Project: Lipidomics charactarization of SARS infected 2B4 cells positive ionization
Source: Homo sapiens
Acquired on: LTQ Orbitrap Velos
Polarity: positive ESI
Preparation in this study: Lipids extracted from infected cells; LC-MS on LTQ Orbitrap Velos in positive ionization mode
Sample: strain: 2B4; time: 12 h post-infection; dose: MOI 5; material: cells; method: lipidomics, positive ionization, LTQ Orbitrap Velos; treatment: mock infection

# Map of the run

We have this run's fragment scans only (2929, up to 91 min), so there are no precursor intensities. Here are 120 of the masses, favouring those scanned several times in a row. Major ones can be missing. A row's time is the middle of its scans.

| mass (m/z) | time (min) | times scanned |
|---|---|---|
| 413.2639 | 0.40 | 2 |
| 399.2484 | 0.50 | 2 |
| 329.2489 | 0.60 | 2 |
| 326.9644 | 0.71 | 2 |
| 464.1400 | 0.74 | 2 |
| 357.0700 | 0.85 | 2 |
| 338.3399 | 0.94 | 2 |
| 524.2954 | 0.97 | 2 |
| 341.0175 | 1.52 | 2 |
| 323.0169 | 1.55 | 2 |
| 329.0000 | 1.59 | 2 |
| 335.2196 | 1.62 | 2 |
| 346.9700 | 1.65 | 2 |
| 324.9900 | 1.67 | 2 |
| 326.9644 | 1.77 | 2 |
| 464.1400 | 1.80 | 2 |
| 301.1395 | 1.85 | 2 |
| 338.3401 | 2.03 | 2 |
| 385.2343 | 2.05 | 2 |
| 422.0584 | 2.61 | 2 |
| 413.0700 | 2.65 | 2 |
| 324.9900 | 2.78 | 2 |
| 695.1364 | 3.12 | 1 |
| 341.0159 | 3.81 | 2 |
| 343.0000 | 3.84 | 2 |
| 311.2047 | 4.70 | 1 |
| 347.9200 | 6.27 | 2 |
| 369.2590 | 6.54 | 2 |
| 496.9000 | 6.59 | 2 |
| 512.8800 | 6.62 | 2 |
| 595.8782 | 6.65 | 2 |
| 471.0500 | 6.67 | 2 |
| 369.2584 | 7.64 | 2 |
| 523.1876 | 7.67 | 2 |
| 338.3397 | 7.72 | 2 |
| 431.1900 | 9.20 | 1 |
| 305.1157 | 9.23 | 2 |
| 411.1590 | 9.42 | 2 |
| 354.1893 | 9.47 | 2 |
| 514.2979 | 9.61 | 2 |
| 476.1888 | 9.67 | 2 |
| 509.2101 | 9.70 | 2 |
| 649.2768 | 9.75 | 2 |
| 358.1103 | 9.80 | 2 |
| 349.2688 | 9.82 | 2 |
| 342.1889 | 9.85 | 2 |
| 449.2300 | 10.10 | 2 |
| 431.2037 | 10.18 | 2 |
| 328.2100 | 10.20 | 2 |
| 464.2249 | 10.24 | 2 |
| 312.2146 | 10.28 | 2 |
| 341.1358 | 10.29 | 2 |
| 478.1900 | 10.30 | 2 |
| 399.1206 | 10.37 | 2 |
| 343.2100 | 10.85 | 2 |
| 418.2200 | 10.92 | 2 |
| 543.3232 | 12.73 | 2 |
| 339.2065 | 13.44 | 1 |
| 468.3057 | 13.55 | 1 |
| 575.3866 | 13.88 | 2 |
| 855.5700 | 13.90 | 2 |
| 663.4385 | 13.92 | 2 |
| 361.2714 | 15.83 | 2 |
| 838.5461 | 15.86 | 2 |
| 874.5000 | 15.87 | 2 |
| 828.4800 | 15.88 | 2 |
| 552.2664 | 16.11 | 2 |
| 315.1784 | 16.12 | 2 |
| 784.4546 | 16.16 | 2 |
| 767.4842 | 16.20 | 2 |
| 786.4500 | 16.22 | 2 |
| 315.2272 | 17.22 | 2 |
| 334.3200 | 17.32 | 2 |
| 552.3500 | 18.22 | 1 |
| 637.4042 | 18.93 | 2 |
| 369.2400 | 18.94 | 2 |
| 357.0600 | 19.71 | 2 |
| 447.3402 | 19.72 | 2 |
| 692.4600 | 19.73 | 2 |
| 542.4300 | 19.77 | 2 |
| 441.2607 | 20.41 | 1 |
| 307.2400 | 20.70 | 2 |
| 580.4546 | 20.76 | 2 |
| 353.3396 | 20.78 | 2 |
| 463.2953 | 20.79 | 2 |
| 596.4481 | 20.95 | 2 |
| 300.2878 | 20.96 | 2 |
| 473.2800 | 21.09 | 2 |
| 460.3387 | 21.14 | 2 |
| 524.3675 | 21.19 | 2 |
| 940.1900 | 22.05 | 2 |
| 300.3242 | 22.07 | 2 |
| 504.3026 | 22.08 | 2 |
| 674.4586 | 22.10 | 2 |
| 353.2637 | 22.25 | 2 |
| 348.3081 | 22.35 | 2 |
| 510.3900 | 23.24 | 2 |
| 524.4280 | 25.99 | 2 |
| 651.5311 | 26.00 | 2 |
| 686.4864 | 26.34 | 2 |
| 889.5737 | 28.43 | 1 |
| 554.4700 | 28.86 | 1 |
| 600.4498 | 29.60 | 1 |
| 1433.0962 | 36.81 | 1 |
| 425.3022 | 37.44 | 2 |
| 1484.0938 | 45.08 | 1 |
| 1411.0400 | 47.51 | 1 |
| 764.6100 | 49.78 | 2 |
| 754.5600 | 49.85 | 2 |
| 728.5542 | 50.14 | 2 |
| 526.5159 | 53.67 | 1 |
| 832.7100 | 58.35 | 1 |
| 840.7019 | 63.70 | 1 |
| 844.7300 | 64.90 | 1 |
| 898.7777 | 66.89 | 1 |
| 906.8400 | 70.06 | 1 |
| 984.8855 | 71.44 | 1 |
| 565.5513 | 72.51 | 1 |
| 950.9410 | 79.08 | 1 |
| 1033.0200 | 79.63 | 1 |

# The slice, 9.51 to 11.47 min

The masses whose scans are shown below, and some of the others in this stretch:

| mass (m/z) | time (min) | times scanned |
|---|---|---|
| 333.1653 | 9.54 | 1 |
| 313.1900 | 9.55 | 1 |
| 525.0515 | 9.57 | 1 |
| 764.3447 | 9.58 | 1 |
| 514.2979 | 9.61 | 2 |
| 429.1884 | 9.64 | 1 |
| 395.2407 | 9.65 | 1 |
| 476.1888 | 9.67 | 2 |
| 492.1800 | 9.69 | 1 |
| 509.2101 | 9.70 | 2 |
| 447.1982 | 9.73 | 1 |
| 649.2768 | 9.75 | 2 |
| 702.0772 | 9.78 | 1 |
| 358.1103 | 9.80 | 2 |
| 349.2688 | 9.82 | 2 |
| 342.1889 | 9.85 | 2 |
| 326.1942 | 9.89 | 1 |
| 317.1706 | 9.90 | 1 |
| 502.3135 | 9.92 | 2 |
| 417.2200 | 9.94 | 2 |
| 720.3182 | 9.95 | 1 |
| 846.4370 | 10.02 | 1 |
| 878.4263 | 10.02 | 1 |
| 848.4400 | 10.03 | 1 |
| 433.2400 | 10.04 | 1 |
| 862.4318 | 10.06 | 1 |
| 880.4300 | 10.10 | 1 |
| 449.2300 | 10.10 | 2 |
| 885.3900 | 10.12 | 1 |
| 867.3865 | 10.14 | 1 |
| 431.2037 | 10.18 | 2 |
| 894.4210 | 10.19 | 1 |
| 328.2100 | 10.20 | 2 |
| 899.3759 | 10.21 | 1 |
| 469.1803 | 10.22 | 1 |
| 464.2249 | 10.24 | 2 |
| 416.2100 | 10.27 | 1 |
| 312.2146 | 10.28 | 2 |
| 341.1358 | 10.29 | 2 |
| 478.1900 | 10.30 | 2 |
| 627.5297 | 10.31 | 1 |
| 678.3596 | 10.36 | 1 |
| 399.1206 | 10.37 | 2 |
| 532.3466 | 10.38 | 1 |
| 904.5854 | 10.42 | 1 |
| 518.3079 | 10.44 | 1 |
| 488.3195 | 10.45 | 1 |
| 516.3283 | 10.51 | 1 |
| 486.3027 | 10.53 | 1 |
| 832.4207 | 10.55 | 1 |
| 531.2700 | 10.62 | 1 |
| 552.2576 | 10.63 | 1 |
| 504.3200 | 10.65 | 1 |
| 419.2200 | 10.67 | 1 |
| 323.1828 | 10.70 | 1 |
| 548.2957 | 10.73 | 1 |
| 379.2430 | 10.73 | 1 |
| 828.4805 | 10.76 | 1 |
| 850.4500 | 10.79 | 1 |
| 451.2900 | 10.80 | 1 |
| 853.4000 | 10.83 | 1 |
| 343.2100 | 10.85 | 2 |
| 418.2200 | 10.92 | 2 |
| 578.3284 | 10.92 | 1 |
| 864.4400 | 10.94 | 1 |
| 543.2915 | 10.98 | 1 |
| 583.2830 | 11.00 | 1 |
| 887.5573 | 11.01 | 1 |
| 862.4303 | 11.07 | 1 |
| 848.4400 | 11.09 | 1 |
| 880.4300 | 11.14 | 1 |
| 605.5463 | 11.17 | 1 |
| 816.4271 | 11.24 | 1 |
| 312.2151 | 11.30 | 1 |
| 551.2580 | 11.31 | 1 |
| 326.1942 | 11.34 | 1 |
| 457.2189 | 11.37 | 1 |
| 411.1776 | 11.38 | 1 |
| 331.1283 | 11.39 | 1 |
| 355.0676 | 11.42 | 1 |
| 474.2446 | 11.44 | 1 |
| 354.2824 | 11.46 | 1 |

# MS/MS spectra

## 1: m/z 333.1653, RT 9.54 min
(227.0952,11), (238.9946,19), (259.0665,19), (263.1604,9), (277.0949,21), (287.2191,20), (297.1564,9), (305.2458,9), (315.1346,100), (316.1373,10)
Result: Tentative composition C17H26NaO5+. This scan alone may not settle the call. Much of the strong signal is not assigned to this ion.

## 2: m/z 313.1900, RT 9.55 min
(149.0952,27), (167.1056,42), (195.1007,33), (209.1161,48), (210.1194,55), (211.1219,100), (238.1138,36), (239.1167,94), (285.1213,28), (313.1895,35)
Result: Tentative composition C19H25N2O2+. Confidence 0.54.
Fragment ions:
m/z 149.0952 C10H13O+ (loss of C9H12N2O)
m/z 167.1056 C10H15O2+ (loss of C9H10N2)
m/z 211.1219 C14H15N2+ (loss of C5H10O2)
m/z 239.1167 C15H15N2O+ (loss of C4H10O)
m/z 313.1895 C19H25N2O2+ (precursor)

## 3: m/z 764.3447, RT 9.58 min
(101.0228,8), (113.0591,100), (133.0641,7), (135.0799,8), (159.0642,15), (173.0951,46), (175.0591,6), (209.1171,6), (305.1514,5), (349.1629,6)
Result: C38H54NO15+; most likely C38H50O15 as [M+NH4]+. No structure assigned. Confidence 0.73.
Fragment ions:
m/z 101.0228 C4H5O3+
m/z 113.0591 C6H9O2+
m/z 133.0641 C9H9O+
m/z 135.0799 C9H11O+
m/z 159.0642 C7H11O4+
m/z 173.0951 C12H13O+
m/z 175.0591 C7H11O5+
m/z 209.1171 C12H17O3+
m/z 305.1514 C21H21O2+
m/z 349.1629 C19H25O6+

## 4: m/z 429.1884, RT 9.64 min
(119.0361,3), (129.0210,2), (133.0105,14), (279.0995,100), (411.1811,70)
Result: Composition C24H29O7+; not identified further. This scan alone may not settle the call. Confidence 0.91.
Fragment ions:
m/z 279.0995 C18H15O3+ (loss of C6H14O4)
m/z 411.1811 C24H27O6+ (loss of H2O)

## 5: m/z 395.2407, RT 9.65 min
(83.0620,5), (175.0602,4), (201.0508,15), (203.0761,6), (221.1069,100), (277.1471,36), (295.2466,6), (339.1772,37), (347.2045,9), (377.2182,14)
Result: Tentative composition C22H35O6+. Another ion of the same compound would help confirm this. Much of the strong signal is not assigned to this ion.

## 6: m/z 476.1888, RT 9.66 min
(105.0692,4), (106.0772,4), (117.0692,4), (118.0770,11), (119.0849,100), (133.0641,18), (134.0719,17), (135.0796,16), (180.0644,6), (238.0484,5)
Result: Tentative composition C24H30NO9+. Another ion of the same compound would help confirm this. Confidence 0.53.
Fragment ions:
m/z 105.0692 C8H9+
m/z 117.0692 C9H9+
m/z 119.0849 C9H11+
m/z 133.0641 C9H9O+
m/z 135.0796 C9H11O+
m/z 180.0644 C9H10NO3+
m/z 238.0484 C14H8NO3+

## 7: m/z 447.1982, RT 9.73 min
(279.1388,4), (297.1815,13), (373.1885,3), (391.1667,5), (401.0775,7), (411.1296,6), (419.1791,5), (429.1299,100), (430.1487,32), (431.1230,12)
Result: Tentative composition C24H31O8+. This scan alone may not settle the call. Much of the strong signal is not assigned to this ion.

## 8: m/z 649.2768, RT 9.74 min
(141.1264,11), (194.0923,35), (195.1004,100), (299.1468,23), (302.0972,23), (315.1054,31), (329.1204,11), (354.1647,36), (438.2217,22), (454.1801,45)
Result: Candidate ion formulas, none certain: C40H41O8+, score 0.11. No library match.

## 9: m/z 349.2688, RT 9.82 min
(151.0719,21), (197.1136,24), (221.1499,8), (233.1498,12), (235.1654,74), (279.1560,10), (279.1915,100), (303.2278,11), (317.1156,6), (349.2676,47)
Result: Losses from the precursor: C2H6O to 303.2278. Candidate ion formulas, none certain: C20H38NaO3+, score 0.10. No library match.

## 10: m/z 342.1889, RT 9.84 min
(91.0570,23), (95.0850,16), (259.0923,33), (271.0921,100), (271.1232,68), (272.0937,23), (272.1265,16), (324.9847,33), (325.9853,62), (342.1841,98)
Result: Formula: undetermined. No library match.

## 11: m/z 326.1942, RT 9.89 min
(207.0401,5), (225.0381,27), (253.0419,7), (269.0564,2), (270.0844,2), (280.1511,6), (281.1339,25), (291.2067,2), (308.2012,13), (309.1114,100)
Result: Tentative composition C17H28NO5+. This scan alone may not settle the call. Much of the strong signal is not assigned to this ion.

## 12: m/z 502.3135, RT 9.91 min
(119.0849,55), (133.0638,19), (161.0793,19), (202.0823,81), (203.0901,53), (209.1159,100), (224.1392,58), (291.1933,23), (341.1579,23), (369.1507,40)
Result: Tentative composition C29H44NO6+. Confidence 0.61.
Fragment ions:
m/z 119.0849 C9H11+
m/z 133.0638 C9H9O+
m/z 161.0793 C7H13O4+
m/z 203.0901 C9H15O5+
m/z 209.1159 C12H17O3+
m/z 291.1933 C18H27O3+

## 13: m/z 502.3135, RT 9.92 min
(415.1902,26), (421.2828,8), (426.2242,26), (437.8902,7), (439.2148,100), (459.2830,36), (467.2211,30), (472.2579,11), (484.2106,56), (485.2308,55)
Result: Composition C29H44NO6+; not identified further. This scan alone may not settle the call. Much of the strong signal is not assigned to this ion.

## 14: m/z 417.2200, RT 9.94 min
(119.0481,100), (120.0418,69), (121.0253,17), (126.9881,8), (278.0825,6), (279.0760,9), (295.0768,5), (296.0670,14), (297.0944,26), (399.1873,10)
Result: Tentative composition C23H33N2O3S+. This scan alone may not settle the call. Much of the strong signal is not assigned to this ion.

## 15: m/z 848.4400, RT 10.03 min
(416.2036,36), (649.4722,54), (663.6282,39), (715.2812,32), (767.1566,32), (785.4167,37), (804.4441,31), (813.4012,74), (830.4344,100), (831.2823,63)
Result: Losses from the precursor: H2O to 830.4344, H2O + NH3 to 813.4012. Formula: undetermined. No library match.

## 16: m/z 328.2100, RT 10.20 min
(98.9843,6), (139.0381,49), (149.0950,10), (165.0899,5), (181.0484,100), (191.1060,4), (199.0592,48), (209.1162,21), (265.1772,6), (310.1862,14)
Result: C17H30NO5+; most likely C17H26O5 as [M+NH4]+. No structure assigned. Confidence 0.85.
Fragment ions:
m/z 139.0381 C7H7O3+ (loss of C10H23NO2)
m/z 149.0950 C10H13O+ (loss of C7H17NO4)
m/z 165.0899 C10H13O2+ (loss of C7H17NO3)
m/z 199.0592 C9H11O5+ (loss of C8H19N)
m/z 209.1162 C12H17O3+ (loss of C5H13NO2)
m/z 265.1772 C16H25O3+ (loss of CH5NO2)

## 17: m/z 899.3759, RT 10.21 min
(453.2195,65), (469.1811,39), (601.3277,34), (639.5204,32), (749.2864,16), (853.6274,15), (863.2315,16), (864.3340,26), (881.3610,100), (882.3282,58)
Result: Losses from the precursor: H2O to 881.3610, H2O + NH3 to 864.3340. Formula: undetermined. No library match.

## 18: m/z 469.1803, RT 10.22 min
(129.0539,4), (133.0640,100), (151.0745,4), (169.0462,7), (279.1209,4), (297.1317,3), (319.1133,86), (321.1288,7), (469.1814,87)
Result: C24H30NaO8+; most likely C24H30O8 as [M+Na]+. No structure assigned. Confidence 0.83.
Fragment ions:
m/z 133.0640 C9H9O+
m/z 169.0462 C6H10NaO4+
m/z 469.1814 C24H30NaO8+ (precursor)

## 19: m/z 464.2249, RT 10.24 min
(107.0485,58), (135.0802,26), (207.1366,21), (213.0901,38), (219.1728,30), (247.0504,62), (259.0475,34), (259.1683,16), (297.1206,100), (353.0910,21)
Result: Comes out with scan 18, and together they fit one molecule, C24H30O8, as [M+Na]+ there and [M+NH4]+ here. That would make the ion C24H34NO8+.
Fragment ions:
m/z 107.0485 C7H7O+
m/z 135.0802 C9H11O+
m/z 207.1366 C13H19O2+
m/z 213.0901 C14H13O2+
m/z 219.1728 C15H23O+
m/z 259.1683 C17H23O2+

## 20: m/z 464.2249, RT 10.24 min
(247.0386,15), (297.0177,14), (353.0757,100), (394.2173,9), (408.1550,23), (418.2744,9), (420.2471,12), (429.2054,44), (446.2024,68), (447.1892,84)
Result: Elutes with scan 18, and the two masses fit one molecule, C24H30O8, as [M+Na]+ there and [M+NH4]+ here. So this ion is probably C24H34NO8+.

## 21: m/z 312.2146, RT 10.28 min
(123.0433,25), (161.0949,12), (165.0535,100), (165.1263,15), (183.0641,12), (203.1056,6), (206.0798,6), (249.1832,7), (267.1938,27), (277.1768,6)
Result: C17H30NO4+; most likely C17H26O4 as [M+NH4]+. No structure assigned. Confidence 0.86.
Fragment ions:
m/z 123.0433 C7H7O2+ (loss of C10H23NO2)
m/z 161.0949 C11H13O+
m/z 165.0535 C9H9O3+
m/z 165.1263 C11H17O+ (loss of C6H13NO3)
m/z 183.0641 C9H11O4+ (loss of C8H19N)
m/z 249.1832 C16H25O2+ (loss of CH5NO2)
m/z 267.1938 C16H27O3+ (loss of CH3NO)
m/z 277.1768 C17H25O3+ (loss of H2O + NH3)

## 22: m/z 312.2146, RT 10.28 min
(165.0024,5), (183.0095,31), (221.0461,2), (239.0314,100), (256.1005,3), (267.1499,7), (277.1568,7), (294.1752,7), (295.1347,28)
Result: Tentative composition C17H30NO4+. Much of the strong signal is not assigned to this ion.

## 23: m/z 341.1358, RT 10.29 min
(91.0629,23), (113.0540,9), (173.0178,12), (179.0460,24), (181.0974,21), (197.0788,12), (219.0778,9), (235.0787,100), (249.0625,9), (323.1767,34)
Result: Tentative composition C20H21O5+. This scan alone may not settle the call. Much of the strong signal is not assigned to this ion.

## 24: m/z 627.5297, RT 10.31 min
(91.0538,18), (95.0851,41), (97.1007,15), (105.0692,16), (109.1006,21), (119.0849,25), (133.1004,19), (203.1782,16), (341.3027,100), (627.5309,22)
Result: Tentative composition C41H71O4+.
Fragment ions:
m/z 91.0538 C7H7+
m/z 95.0851 C7H11+
m/z 97.1007 C7H13+
m/z 105.0692 C8H9+
m/z 109.1006 C8H13+
m/z 119.0849 C9H11+
m/z 133.1004 C10H13+
m/z 203.1782 C15H23+
m/z 341.3027 C21H41O3+
m/z 627.5309 C41H71O4+ (precursor)

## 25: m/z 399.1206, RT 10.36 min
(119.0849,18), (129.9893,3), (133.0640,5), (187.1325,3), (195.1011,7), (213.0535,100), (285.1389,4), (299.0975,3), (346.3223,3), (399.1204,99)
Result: Tentative composition C25H19O5+. Confidence 0.66. Likely class: Benzene and substituted derivatives.
Structure candidates for C25H18O5 [M+H]+, most likely first:
24% bis[4-(4-hydroxyphenoxy)phenyl]methanone, O=C(c1ccc(Oc2ccc(O)cc2)cc1)c1ccc(Oc2ccc(O)cc2)cc1
9% bis[4-hydroxy-2-(4-hydroxyphenyl)phenyl]methanone, O=C(c1ccc(O)cc1-c1ccc(O)cc1)c1ccc(O)cc1-c1ccc(O)cc1
7% bis[4-(3-hydroxyphenoxy)phenyl]methanone, O=C(c1ccc(Oc2cccc(O)c2)cc1)c1ccc(Oc2cccc(O)c2)cc1
5% bis[4-(2-hydroxyphenoxy)phenyl]methanone, O=C(c1ccc(Oc2ccccc2O)cc1)c1ccc(Oc2ccccc2O)cc1
4% bis[3-hydroxy-2-(4-hydroxyphenyl)phenyl]methanone, O=C(c1cccc(O)c1-c1ccc(O)cc1)c1cccc(O)c1-c1ccc(O)cc1
51% something else
Fragment ions:
m/z 119.0849 C9H11+
m/z 133.0640 C9H9O+
m/z 213.0535 C13H9O3+ (loss of C12H10O2)
m/z 399.1204 C25H19O5+ (precursor)

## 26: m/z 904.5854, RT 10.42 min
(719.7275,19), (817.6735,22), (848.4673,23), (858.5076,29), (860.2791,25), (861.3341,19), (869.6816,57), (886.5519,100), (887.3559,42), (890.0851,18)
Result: Tentative composition C47H87NO13P+. This scan alone may not settle the call.

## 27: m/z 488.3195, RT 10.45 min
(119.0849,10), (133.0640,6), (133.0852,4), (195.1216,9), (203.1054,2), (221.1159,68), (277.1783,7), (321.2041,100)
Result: Formula: undetermined. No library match.

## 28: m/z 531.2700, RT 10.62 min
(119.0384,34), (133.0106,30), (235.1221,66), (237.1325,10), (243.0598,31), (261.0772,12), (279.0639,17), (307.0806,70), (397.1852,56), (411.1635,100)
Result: Tentative composition C33H39O6+. Another ion of the same compound would help confirm this. Much of the strong signal is not assigned to this ion.

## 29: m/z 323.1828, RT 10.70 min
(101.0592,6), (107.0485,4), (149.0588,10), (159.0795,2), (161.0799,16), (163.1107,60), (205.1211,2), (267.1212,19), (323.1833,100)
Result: Tentative composition C18H27O5+. Confidence 0.60.
Structure candidates for C18H26O5 [M+H]+, most likely first:
14% CC(C)(C)c1cc(CCC(=O)OCC2(CO)COC2)ccc1O (in silico)
86% something else
Fragment ions:
m/z 101.0592 C5H9O2+
m/z 107.0485 C7H7O+
m/z 149.0588 C9H9O2+ (loss of C9H18O3)
m/z 161.0799 C7H13O4+ (loss of C11H14O)
m/z 163.1107 C11H15O+ (loss of C7H12O4)
m/z 267.1212 C14H19O5+ (loss of C4H8)
m/z 323.1833 C18H27O5+ (precursor)

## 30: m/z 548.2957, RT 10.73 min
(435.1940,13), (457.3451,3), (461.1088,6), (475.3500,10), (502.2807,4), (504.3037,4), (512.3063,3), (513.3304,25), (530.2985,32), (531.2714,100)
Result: Tentative composition C33H42NO6+. This scan alone may not settle the call. Confidence 0.71.
Fragment ions:
m/z 435.1940 C30H27O3+
m/z 531.2714 C33H39O6+ (loss of NH3)

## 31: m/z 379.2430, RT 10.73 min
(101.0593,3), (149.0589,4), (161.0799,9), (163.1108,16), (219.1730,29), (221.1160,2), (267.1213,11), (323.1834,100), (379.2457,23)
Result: Tentative composition C22H35O5+. Confidence 0.81.
Fragment ions:
m/z 161.0799 C7H13O4+
m/z 163.1108 C11H15O+
m/z 219.1730 C15H23O+ (loss of C7H12O4)
m/z 267.1213 C14H19O5+ (loss of C8H16)
m/z 323.1834 C18H27O5+ (loss of C4H8)
m/z 379.2457 C22H35O5+ (precursor)

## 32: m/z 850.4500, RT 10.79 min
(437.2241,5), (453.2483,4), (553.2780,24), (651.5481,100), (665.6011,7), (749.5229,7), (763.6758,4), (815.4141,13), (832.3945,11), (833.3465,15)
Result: Tentative composition C42H69NNaO15+. This scan alone may not settle the call. Much of the strong signal is not assigned to this ion.

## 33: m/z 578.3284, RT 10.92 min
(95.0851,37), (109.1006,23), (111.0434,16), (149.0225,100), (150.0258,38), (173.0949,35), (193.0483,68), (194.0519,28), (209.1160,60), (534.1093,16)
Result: Formula: undetermined. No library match.

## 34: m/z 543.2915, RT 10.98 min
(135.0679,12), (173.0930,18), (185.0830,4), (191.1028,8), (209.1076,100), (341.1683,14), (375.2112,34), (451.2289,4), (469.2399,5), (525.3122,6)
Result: Tentative composition C31H43O8+. This scan alone may not settle the call. Much of the strong signal is not assigned to this ion.

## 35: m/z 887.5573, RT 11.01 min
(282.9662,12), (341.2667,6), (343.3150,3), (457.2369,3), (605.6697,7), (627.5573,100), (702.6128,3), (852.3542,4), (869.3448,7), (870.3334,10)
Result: Likely the lipid PI 36:1 (C45H85O13P, [M+Na]+). This scan alone may not settle the call. Confidence 0.79.

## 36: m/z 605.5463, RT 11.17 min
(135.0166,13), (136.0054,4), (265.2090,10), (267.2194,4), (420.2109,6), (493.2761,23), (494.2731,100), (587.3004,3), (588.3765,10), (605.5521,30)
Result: Tentative composition C39H73O4+. Much of the strong signal is not assigned to this ion.

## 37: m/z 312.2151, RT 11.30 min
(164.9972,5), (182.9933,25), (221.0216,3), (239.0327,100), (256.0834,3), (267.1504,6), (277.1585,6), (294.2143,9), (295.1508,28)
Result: Composition C17H30NO4+; not identified further. This scan alone may not settle the call. Much of the strong signal is not assigned to this ion.

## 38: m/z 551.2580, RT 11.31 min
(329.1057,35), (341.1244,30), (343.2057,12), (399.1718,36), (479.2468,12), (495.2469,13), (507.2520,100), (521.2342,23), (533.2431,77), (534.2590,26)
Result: Tentative composition C30H40NaO8+. This scan alone may not settle the call.

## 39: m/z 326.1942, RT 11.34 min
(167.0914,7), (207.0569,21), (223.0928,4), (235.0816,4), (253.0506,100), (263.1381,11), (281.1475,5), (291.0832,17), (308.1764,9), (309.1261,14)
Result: Tentative composition C17H28NO5+. This scan alone may not settle the call. Much of the strong signal is not assigned to this ion.

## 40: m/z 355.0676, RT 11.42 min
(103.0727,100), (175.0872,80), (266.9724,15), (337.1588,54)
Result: Likely siloxane background ion. This scan alone may not settle the call. Confidence 0.93.

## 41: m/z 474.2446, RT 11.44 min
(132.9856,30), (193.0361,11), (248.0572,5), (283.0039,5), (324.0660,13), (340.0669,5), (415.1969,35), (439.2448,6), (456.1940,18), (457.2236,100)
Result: Tentative composition C26H36NO7+. This scan alone may not settle the call. Confidence 0.72.
Fragment ions:
m/z 248.0572 C12H10NO5+
m/z 457.2236 C26H33O7+ (loss of NH3)

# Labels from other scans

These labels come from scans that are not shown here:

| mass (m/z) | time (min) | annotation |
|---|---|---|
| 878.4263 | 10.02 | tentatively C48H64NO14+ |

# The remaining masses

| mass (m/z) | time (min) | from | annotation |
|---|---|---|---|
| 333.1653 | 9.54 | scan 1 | tentatively C17H26NaO5+ (the spectrum may be mixed) |
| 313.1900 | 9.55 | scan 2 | tentatively C19H25N2O2+ |
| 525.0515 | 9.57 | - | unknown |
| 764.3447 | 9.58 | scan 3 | probably C38H50O15 [M+NH4]+ |
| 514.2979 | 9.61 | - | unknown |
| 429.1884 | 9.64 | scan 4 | probably C24H29O7+ |
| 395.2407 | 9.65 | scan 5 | tentatively C22H35O6+ (the spectrum may be mixed) |
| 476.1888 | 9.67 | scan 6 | tentatively C24H30NO9+ |
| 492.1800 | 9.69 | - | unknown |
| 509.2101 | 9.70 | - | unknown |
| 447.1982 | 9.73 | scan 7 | tentatively C24H31O8+ (the spectrum may be mixed) |
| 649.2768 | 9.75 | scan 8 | unknown |
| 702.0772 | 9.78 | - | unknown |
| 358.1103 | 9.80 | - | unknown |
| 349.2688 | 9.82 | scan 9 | unknown |
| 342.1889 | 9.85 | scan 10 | unknown |
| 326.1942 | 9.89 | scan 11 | tentatively C17H28NO5+ (the spectrum may be mixed) |
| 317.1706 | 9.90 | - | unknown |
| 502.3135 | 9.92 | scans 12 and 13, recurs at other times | tentatively C29H44NO6+ (perhaps background, or a peak's tail) |
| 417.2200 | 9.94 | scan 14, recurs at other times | tentatively C23H33N2O3S+ (the spectrum may be mixed) (perhaps background, or a peak's tail) |
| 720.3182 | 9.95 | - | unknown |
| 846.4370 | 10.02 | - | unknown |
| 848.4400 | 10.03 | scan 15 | unknown |
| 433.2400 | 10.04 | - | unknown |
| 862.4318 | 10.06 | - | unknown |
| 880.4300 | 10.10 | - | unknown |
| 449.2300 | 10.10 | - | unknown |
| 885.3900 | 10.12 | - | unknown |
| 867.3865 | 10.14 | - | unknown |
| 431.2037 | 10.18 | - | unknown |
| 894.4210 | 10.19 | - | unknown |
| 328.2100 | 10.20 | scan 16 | probably C17H26O5 [M+NH4]+ |
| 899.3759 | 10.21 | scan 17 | unknown |
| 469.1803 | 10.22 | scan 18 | probably C24H30O8 [M+Na]+ |
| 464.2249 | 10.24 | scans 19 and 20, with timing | probably [M+NH4]+ of the molecule that gives 469.1803 (C24H30O8) |
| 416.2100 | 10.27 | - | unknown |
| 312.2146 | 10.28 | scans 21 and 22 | probably C17H26O4 [M+NH4]+ |
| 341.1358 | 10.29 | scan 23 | tentatively C20H21O5+ (the spectrum may be mixed) |
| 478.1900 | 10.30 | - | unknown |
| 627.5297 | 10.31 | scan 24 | tentatively C41H71O4+ |
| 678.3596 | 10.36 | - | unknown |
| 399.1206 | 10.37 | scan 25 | tentatively C25H19O5+ |
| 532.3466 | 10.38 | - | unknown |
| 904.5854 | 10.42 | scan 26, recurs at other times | tentatively C47H87NO13P+ (perhaps background, or a peak's tail) |
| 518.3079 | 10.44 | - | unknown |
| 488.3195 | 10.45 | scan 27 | unknown |
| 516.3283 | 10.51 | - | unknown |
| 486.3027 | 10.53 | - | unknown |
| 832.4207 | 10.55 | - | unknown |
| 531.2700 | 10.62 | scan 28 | tentatively C33H39O6+ (the spectrum may be mixed) |
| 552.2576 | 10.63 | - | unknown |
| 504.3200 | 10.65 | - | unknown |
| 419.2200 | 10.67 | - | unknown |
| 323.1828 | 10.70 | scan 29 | tentatively C18H27O5+ |
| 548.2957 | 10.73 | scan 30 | tentatively C33H42NO6+ |
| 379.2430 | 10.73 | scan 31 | tentatively C22H35O5+ |
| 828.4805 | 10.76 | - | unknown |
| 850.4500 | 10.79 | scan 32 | tentatively C42H69NNaO15+ (the spectrum may be mixed) |
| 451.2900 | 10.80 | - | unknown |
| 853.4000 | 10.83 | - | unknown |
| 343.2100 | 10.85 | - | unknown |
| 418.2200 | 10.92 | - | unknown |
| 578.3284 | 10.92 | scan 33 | unknown |
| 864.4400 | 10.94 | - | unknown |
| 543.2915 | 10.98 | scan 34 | tentatively C31H43O8+ (the spectrum may be mixed) |
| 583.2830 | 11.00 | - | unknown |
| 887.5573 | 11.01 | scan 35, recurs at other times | likely PI 36:1, C45H85O13P [M+Na]+ (perhaps background, or a peak's tail) |
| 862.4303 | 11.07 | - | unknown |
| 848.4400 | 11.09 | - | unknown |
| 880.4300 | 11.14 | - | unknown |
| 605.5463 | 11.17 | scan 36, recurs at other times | tentatively C39H73O4+ (the spectrum may be mixed) (perhaps background, or a peak's tail) |
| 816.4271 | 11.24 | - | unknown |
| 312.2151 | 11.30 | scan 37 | probably C17H30NO4+ (the spectrum may be mixed) |
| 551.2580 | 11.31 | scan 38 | tentatively C30H40NaO8+ |
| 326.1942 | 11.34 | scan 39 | tentatively C17H28NO5+ (the spectrum may be mixed) |
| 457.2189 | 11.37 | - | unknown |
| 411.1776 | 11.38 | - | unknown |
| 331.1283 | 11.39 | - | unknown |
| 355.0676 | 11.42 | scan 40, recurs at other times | probably a siloxane background ion (perhaps background, or a peak's tail) |
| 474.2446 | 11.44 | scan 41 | tentatively C26H36NO7+ |
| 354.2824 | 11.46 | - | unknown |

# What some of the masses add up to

- At 10.22 min, 2 masses probably come from one molecule, C24H30O8: 469.1803 [M+Na]+ and 464.2249 [M+NH4]+.